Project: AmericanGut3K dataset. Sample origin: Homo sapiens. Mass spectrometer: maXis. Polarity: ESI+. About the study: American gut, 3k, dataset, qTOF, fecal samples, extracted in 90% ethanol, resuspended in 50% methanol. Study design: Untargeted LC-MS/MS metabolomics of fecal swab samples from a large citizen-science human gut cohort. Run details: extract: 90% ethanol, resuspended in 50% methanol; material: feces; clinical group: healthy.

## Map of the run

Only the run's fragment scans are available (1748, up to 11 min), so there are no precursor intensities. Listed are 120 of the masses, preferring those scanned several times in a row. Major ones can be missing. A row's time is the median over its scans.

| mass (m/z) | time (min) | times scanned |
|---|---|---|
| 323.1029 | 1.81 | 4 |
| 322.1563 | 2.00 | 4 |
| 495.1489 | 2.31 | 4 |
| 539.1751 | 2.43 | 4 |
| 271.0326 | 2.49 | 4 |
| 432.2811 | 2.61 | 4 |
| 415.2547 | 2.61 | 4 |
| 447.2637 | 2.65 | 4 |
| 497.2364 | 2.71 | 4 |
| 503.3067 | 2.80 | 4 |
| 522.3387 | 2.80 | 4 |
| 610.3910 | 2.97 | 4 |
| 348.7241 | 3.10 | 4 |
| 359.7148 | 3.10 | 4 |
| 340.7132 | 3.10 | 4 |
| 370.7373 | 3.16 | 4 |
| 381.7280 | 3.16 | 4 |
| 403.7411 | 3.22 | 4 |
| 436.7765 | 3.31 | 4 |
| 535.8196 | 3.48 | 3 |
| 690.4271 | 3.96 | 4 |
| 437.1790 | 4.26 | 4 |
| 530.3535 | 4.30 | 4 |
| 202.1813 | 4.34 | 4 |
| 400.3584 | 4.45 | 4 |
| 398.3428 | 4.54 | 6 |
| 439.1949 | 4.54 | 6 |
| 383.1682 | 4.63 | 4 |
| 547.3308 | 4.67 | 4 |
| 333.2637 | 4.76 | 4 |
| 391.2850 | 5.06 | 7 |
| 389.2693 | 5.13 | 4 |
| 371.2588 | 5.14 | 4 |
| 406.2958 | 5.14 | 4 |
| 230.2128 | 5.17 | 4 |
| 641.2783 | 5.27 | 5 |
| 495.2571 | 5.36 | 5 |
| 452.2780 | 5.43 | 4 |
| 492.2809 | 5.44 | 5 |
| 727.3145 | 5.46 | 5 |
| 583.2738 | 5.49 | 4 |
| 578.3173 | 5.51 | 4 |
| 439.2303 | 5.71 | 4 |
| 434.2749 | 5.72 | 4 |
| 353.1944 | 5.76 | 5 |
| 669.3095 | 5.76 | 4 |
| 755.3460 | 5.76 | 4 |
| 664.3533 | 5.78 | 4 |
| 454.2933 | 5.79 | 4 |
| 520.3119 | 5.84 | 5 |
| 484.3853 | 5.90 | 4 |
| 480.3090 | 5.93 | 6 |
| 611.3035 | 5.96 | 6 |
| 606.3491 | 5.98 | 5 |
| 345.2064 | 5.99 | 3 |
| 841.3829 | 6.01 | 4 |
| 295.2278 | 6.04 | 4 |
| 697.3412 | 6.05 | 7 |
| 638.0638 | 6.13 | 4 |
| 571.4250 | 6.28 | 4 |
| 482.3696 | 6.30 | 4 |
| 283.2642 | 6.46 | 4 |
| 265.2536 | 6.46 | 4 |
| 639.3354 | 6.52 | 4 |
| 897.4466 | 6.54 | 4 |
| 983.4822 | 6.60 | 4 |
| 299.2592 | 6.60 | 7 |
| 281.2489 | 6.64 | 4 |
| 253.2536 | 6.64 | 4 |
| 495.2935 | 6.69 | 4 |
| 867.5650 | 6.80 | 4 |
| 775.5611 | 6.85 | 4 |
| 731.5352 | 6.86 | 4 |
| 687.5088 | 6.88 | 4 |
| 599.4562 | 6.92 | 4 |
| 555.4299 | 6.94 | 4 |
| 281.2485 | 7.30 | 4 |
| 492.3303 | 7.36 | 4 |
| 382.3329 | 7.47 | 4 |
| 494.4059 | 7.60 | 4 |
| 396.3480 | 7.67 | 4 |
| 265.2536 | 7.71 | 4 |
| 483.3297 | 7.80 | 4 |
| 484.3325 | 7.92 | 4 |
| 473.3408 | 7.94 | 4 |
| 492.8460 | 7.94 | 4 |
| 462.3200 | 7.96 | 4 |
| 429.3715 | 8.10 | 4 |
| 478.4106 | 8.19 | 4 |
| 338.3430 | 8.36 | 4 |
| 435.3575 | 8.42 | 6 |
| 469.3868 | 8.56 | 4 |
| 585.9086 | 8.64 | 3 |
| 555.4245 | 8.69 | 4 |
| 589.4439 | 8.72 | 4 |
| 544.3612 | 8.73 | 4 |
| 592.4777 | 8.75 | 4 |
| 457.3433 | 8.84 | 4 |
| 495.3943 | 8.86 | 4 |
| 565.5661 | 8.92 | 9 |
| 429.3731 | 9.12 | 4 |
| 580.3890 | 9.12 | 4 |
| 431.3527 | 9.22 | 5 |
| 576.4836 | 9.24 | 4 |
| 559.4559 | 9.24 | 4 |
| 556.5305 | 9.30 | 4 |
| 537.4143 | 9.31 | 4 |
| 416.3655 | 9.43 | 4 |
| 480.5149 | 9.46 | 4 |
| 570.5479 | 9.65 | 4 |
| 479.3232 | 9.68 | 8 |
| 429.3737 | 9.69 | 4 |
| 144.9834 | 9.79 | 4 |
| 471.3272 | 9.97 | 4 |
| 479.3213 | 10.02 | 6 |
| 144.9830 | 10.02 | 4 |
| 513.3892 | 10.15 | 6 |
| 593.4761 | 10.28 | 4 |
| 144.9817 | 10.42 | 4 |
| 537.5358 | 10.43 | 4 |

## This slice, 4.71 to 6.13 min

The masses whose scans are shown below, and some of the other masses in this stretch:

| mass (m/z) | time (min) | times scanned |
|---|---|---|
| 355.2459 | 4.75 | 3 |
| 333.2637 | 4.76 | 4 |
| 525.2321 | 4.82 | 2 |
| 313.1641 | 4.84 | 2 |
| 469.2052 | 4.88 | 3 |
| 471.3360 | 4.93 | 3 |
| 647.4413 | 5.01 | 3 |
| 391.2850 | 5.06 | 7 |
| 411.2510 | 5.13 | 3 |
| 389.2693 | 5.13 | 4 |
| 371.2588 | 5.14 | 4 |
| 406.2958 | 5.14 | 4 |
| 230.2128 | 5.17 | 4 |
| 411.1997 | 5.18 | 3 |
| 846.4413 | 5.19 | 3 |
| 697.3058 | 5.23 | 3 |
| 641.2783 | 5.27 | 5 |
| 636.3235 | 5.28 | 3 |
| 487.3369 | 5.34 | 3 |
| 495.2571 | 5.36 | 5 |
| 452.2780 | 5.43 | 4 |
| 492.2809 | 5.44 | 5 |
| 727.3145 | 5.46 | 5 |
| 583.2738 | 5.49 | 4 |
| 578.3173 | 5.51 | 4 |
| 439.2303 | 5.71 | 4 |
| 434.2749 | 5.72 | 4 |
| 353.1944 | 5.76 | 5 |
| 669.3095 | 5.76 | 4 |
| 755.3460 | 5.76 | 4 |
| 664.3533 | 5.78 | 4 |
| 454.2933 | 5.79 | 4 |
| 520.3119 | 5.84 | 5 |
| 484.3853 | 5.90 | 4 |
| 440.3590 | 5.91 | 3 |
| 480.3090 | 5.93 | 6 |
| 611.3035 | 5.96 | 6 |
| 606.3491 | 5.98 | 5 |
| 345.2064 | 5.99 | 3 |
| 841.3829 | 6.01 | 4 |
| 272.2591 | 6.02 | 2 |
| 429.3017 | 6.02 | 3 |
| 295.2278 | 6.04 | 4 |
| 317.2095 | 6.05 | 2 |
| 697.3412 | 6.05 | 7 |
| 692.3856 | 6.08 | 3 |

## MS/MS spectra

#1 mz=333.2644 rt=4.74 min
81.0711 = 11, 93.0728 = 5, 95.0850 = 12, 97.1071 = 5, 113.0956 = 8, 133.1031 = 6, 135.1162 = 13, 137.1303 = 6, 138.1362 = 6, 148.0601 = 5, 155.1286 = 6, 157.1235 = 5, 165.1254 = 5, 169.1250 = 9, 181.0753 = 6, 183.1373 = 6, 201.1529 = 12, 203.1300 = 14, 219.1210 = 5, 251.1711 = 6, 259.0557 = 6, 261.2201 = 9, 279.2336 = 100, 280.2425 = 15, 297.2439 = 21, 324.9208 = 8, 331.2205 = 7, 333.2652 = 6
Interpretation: Best ion formula, uncertain: C18H37O5+. This scan alone may not settle the call.

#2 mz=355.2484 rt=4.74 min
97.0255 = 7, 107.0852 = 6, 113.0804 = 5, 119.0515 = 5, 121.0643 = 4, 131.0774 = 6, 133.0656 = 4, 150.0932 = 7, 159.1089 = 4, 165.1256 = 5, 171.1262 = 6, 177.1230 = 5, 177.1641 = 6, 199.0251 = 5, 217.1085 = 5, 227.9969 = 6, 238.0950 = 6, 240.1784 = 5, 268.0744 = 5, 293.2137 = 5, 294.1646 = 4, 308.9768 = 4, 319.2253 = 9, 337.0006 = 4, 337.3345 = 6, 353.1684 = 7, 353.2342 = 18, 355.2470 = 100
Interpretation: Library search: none. No confident formula. Precursor loses 2 H2O to 319.2253. By mass alone: 107.0852 C8H11+.

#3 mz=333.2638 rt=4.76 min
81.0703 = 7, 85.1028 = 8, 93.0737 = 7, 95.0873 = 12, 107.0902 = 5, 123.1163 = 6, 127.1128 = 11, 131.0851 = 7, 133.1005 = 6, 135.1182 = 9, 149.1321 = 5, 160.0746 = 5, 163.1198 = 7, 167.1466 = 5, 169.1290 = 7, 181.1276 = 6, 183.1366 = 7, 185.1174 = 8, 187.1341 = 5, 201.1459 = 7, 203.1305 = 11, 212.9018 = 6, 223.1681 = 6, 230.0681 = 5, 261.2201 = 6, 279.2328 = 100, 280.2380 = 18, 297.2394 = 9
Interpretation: C18H37O5+; most likely C18H36O5 as [M+H]+. No structure assigned. This scan alone may not settle the call.
Peaks:
  279.2328: C18H31O2+ (3 H2O lost)
  261.2201: C18H29O+
  183.1366: C11H19O2+
  149.1321: C11H17+
  131.0851: C10H11+
  123.1163: C9H15+
  81.0703: C6H9+
Structure candidates for C18H36O5 [M+H]+, most likely first:
  Isophloionolic acid, O=C(O)CCCCCCCC(O)C(O)CCCCCCCCO, p=0.13
  9,10,13-trihydroxystearic acid, CCCCCC(O)CCC(O)C(O)CCCCCCCC(=O)O, p=0.05
  9,10,12-trihydroxyoctadecanoic acid, CCCCCCC(O)CC(O)C(O)CCCCCCCC(=O)O, p=0.04
  none of these, p=0.78

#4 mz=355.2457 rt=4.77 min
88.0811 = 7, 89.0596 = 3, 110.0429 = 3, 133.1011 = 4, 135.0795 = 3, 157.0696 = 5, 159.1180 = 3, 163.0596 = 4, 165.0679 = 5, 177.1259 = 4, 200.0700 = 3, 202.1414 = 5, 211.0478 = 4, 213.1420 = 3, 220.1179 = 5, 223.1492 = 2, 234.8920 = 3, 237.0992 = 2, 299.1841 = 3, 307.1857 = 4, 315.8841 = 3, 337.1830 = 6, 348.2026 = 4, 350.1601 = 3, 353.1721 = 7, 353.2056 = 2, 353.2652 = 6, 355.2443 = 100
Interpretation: Comes out with scan 3, and together they fit one molecule, C18H36O5, as [M+H]+ there and [M+Na]+ here. So this ion is probably C18H36NaO5+.

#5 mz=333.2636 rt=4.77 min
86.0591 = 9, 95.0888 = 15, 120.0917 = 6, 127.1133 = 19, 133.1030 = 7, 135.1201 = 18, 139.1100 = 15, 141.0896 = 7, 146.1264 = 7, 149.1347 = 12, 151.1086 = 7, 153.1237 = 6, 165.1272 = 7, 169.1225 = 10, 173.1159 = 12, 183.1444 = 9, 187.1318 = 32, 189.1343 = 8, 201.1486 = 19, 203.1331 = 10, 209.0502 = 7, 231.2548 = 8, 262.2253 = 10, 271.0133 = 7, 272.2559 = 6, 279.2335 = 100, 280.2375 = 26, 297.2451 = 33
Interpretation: C18H37O5+; most likely C18H36O5 as [M+H]+. No structure assigned.

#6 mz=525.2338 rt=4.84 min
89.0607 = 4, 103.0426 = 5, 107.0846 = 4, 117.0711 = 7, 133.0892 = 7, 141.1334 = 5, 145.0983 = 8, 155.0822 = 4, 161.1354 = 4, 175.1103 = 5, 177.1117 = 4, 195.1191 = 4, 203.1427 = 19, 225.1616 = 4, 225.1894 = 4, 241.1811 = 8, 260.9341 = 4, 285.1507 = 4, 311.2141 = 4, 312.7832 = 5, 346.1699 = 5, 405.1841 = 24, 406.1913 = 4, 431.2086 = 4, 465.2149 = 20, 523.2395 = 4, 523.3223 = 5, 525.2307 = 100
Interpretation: Best ion formula, uncertain: C24H38NaO11+. This scan alone may not settle the call.

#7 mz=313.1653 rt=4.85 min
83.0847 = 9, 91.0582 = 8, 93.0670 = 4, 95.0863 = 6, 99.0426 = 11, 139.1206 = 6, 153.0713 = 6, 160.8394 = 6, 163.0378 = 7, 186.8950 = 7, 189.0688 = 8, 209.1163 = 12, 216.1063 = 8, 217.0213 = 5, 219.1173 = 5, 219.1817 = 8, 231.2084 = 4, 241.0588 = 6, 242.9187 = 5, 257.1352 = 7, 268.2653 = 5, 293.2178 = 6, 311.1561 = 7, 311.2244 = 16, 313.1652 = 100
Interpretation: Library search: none. No confident formula. By mass alone: 95.0863 C7H11+, 83.0847 C6H11+.

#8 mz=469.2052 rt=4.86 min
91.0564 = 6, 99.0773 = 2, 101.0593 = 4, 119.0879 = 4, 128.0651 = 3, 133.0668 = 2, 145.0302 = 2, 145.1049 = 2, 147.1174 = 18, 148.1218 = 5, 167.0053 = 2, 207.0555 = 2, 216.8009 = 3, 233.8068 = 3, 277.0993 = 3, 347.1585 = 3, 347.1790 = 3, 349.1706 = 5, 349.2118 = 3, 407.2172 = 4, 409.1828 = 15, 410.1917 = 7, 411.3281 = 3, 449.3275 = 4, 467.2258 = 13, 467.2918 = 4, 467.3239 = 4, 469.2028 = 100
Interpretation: Best ion formula, uncertain: C21H34NaO10+. This scan alone may not settle the call.

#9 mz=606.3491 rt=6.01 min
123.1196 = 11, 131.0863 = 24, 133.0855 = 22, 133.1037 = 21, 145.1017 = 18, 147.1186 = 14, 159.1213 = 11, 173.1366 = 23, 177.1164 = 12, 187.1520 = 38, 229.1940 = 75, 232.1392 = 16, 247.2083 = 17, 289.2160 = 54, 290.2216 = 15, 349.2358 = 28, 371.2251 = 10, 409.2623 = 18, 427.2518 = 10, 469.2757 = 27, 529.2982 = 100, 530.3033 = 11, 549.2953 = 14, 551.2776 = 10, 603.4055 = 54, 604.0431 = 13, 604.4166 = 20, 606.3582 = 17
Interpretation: Best ion formula, uncertain: C29H52NO12+. This scan alone may not settle the call.
Peaks:
  529.2982: C27H45O10+ (C2H7NO2 lost)
  469.2757: C25H41O8+
  427.2518: C19H39O10+
  409.2623: C26H35NO3+•
  371.2251: C16H35O9+
  349.2358: C21H33O4+
  289.2160: C19H29O2+
  229.1940: C17H25+
  145.1017: C11H13+
  131.0863: C10H11+

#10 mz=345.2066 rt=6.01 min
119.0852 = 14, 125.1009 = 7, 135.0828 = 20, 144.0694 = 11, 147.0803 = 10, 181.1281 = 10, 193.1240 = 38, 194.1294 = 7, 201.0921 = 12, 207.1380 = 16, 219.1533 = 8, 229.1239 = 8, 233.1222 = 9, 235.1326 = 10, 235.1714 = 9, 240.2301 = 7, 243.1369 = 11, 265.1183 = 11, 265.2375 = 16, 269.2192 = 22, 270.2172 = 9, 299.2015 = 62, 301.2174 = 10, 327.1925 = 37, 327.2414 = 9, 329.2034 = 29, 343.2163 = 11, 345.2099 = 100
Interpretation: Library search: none. No confident formula. Precursor loses CO2 to 301.2174, CH2O2 to 299.2015. By mass alone: 119.0852 C9H11+.

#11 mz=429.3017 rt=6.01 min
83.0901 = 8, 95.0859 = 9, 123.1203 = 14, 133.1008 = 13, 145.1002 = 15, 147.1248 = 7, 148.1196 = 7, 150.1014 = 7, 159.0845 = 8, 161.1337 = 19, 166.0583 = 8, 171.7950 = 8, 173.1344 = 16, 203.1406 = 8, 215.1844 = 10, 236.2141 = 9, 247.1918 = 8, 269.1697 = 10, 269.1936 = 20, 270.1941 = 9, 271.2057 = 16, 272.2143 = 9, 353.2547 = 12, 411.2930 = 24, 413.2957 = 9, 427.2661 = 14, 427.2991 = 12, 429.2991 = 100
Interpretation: The ion is C27H41O4+. This scan alone may not settle the call.

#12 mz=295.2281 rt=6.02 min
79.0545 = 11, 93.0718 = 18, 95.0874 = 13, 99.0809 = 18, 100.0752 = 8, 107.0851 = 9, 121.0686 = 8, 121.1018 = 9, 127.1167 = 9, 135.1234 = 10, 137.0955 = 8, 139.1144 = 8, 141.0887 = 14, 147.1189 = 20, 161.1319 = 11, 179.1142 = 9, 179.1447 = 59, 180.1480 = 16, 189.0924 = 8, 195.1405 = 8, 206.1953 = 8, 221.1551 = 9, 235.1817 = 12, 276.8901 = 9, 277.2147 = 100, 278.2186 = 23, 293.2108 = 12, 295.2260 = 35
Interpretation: The ion is C18H31O3+.

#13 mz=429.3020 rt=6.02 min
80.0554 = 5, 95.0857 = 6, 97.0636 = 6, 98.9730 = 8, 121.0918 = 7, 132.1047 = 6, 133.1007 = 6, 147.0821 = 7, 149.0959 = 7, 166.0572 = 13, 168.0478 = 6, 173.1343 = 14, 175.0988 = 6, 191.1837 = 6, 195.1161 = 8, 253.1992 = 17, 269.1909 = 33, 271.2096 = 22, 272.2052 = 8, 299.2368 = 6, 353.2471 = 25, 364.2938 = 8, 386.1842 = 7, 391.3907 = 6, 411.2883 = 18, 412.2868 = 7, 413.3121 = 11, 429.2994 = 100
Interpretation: The ion is C27H41O4+. This scan alone may not settle the call.

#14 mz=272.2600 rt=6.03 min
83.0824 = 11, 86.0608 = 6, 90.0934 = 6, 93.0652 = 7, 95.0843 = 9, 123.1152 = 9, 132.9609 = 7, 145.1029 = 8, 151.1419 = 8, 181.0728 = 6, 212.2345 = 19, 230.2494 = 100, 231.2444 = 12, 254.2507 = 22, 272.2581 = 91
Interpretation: The ion is C16H34NO2+. This scan alone may not settle the call.

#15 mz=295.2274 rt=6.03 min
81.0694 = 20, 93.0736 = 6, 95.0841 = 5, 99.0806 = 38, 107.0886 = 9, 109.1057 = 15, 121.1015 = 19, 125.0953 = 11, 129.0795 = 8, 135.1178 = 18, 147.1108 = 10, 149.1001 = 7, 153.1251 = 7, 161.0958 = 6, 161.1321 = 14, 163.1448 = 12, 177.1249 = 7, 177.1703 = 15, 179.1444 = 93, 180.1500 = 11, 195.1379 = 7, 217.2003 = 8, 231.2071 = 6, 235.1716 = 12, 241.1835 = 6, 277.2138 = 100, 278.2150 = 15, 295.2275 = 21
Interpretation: The ion is C18H31O3+. This scan alone may not settle the call.
Peaks:
  295.2275: C18H31O3+ precursor
  277.2138: C18H29O2+ (H2O lost)
  195.1379: C12H19O2+
  161.1321: C12H17+
  161.0958: C11H13O+
  125.0953: C8H13O+
  121.1015: C9H13+
  99.0806: C6H11O+
  81.0694: C6H9+

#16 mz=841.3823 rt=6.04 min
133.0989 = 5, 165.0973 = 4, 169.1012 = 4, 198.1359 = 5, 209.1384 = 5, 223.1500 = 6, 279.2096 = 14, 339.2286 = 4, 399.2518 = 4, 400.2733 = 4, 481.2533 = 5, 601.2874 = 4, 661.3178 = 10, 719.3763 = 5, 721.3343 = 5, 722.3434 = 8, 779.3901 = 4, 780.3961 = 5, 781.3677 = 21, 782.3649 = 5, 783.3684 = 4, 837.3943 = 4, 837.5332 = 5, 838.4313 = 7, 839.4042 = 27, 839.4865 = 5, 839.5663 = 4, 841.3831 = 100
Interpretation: Best ion formula, uncertain: C41H54N8NaO10+. This scan alone may not settle the call.
Peaks:
  841.3831: C41H54N8NaO10+ precursor
  783.3684: C40H52N6NaO9+ (CH2N2O lost)
  279.2096: C21H27+
  223.1500: C6H19N6O3+
  169.1012: C13H13+
  165.0973: C4H13N4O3+

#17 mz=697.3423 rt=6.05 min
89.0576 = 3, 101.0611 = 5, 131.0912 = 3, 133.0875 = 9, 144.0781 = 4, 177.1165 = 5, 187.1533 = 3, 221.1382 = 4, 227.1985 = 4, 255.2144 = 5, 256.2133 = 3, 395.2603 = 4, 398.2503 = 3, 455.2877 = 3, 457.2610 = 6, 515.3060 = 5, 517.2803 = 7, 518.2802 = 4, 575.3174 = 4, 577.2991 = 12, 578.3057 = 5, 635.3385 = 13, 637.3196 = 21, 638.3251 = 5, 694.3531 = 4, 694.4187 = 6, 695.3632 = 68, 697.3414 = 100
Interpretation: Best ion formula, uncertain: C33H54NaO14+. This scan alone may not settle the call.

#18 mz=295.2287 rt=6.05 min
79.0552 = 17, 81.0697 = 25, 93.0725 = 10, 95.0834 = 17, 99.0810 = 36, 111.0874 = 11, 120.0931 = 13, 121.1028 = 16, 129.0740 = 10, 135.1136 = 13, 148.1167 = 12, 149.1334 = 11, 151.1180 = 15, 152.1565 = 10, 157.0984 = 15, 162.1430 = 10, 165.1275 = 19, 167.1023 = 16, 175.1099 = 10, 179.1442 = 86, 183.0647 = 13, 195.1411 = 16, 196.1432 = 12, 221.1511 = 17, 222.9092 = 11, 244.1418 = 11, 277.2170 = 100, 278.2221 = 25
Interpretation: The ion is C18H31O3+. This scan alone may not settle the call.

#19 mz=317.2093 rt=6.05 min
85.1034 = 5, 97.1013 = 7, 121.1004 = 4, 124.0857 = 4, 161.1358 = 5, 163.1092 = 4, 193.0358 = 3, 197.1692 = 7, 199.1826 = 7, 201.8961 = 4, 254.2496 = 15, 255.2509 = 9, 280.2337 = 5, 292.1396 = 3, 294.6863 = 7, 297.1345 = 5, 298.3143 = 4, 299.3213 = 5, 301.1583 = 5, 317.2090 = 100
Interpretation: Best ion formula, uncertain: C20H29O3+. This scan alone may not settle the call.

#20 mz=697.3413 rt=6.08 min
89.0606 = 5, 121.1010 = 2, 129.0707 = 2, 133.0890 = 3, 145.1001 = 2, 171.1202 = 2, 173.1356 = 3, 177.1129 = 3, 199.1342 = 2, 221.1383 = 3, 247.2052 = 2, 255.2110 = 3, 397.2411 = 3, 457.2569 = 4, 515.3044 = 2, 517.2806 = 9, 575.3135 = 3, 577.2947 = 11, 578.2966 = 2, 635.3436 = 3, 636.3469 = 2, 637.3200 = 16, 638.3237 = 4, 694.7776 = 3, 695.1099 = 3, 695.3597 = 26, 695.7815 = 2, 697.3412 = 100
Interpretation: Best ion formula, uncertain: C33H54NaO14+. This scan alone may not settle the call.

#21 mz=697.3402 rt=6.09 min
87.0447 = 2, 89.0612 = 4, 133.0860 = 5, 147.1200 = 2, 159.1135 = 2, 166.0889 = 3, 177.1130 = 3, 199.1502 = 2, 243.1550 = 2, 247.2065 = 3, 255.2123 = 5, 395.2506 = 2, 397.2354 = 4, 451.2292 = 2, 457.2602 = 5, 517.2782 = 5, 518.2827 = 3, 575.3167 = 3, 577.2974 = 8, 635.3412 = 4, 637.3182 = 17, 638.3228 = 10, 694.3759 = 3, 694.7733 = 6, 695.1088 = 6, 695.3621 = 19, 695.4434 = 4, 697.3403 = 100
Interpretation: Best ion formula, uncertain: C33H54NaO14+. This scan alone may not settle the call.
Peaks:
  697.3403: C33H54NaO14+ precursor
  638.3228: C31H51NaO12+•
  637.3182: C31H50NaO12+ (C2H4O2 lost)
  635.3412: C32H52NaO11+ (CH2O3 lost)
  518.2827: C27H43NaO8+•
  517.2782: C27H42NaO8+
  397.2354: C23H34NaO4+
  247.2065: C17H27O+
  243.1550: C11H24NaO4+
  87.0447: C4H7O2+

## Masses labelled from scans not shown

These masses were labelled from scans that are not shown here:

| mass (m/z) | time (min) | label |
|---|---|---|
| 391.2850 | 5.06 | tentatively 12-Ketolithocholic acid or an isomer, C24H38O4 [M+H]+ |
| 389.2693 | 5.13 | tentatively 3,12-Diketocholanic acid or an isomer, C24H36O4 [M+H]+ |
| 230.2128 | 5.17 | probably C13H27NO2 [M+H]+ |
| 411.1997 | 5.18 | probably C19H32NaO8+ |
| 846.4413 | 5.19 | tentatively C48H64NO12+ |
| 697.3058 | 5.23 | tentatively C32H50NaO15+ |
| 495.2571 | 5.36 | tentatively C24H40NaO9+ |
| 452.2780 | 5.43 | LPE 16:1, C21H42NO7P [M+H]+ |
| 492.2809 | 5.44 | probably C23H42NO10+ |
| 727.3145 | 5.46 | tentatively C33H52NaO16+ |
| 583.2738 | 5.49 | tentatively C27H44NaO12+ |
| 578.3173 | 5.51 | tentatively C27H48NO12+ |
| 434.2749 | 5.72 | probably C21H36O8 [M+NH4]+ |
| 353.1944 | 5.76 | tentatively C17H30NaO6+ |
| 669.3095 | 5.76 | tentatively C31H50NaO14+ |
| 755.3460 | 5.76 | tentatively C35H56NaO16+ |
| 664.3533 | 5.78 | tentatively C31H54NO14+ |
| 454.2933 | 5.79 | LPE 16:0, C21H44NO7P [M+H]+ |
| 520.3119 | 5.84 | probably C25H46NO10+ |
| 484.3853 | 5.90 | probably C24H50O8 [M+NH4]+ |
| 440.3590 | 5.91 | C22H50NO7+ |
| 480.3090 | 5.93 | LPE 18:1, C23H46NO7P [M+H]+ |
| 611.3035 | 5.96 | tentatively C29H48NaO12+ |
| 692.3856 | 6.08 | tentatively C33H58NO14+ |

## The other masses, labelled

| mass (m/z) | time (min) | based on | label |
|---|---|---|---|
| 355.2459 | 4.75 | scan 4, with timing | probably [M+Na]+ of the molecule that gives 333.2637 (C18H36O5) |
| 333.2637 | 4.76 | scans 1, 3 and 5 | probably C18H36O5 [M+H]+ |
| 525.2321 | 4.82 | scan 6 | tentatively C24H38NaO11+ |
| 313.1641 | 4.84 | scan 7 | unlabelled |
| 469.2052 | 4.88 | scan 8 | tentatively C21H34NaO10+ |
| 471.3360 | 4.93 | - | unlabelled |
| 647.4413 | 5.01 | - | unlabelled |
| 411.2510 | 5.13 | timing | probably [M+Na]+ of the molecule that gives 389.2693 (tentatively 3,12-Diketocholanic acid or an isomer) |
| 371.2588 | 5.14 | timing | probably [M+H-H2O]+ of the molecule that gives 389.2693 (tentatively 3,12-Diketocholanic acid or an isomer) |
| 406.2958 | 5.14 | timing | probably [M+NH4]+ of the molecule that gives 389.2693 (tentatively 3,12-Diketocholanic acid or an isomer) |
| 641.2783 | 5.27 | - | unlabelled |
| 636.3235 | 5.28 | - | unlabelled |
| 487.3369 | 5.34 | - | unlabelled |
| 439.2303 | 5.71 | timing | probably [M+Na]+ of the molecule that gives 434.2749 (C21H36O8) |
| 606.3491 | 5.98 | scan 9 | tentatively C29H52NO12+ |
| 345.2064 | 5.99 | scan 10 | unlabelled |
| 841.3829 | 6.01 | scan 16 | tentatively C41H54N8NaO10+ |
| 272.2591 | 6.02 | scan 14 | probably C16H34NO2+ |
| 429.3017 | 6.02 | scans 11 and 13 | probably C27H41O4+ |
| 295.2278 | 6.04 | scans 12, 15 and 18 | probably C18H31O3+ |
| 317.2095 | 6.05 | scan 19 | tentatively C20H29O3+ |
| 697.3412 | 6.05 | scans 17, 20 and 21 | tentatively C33H54NaO14+ |

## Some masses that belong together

- At 4.76 min, 2 masses probably come from one molecule, C18H36O5: 333.2637 [M+H]+ and 355.2459 [M+Na]+.
- At 5.13 min, 4 masses probably come from one molecule, tentatively 3,12-Diketocholanic acid or an isomer (C24H36O4): 389.2693 [M+H]+, 411.2510 [M+Na]+, 406.2958 [M+NH4]+ and 371.2588 [M+H-H2O]+.
- At 5.72 min, 2 masses probably come from one molecule, C21H36O8: 434.2749 [M+NH4]+ and 439.2303 [M+Na]+.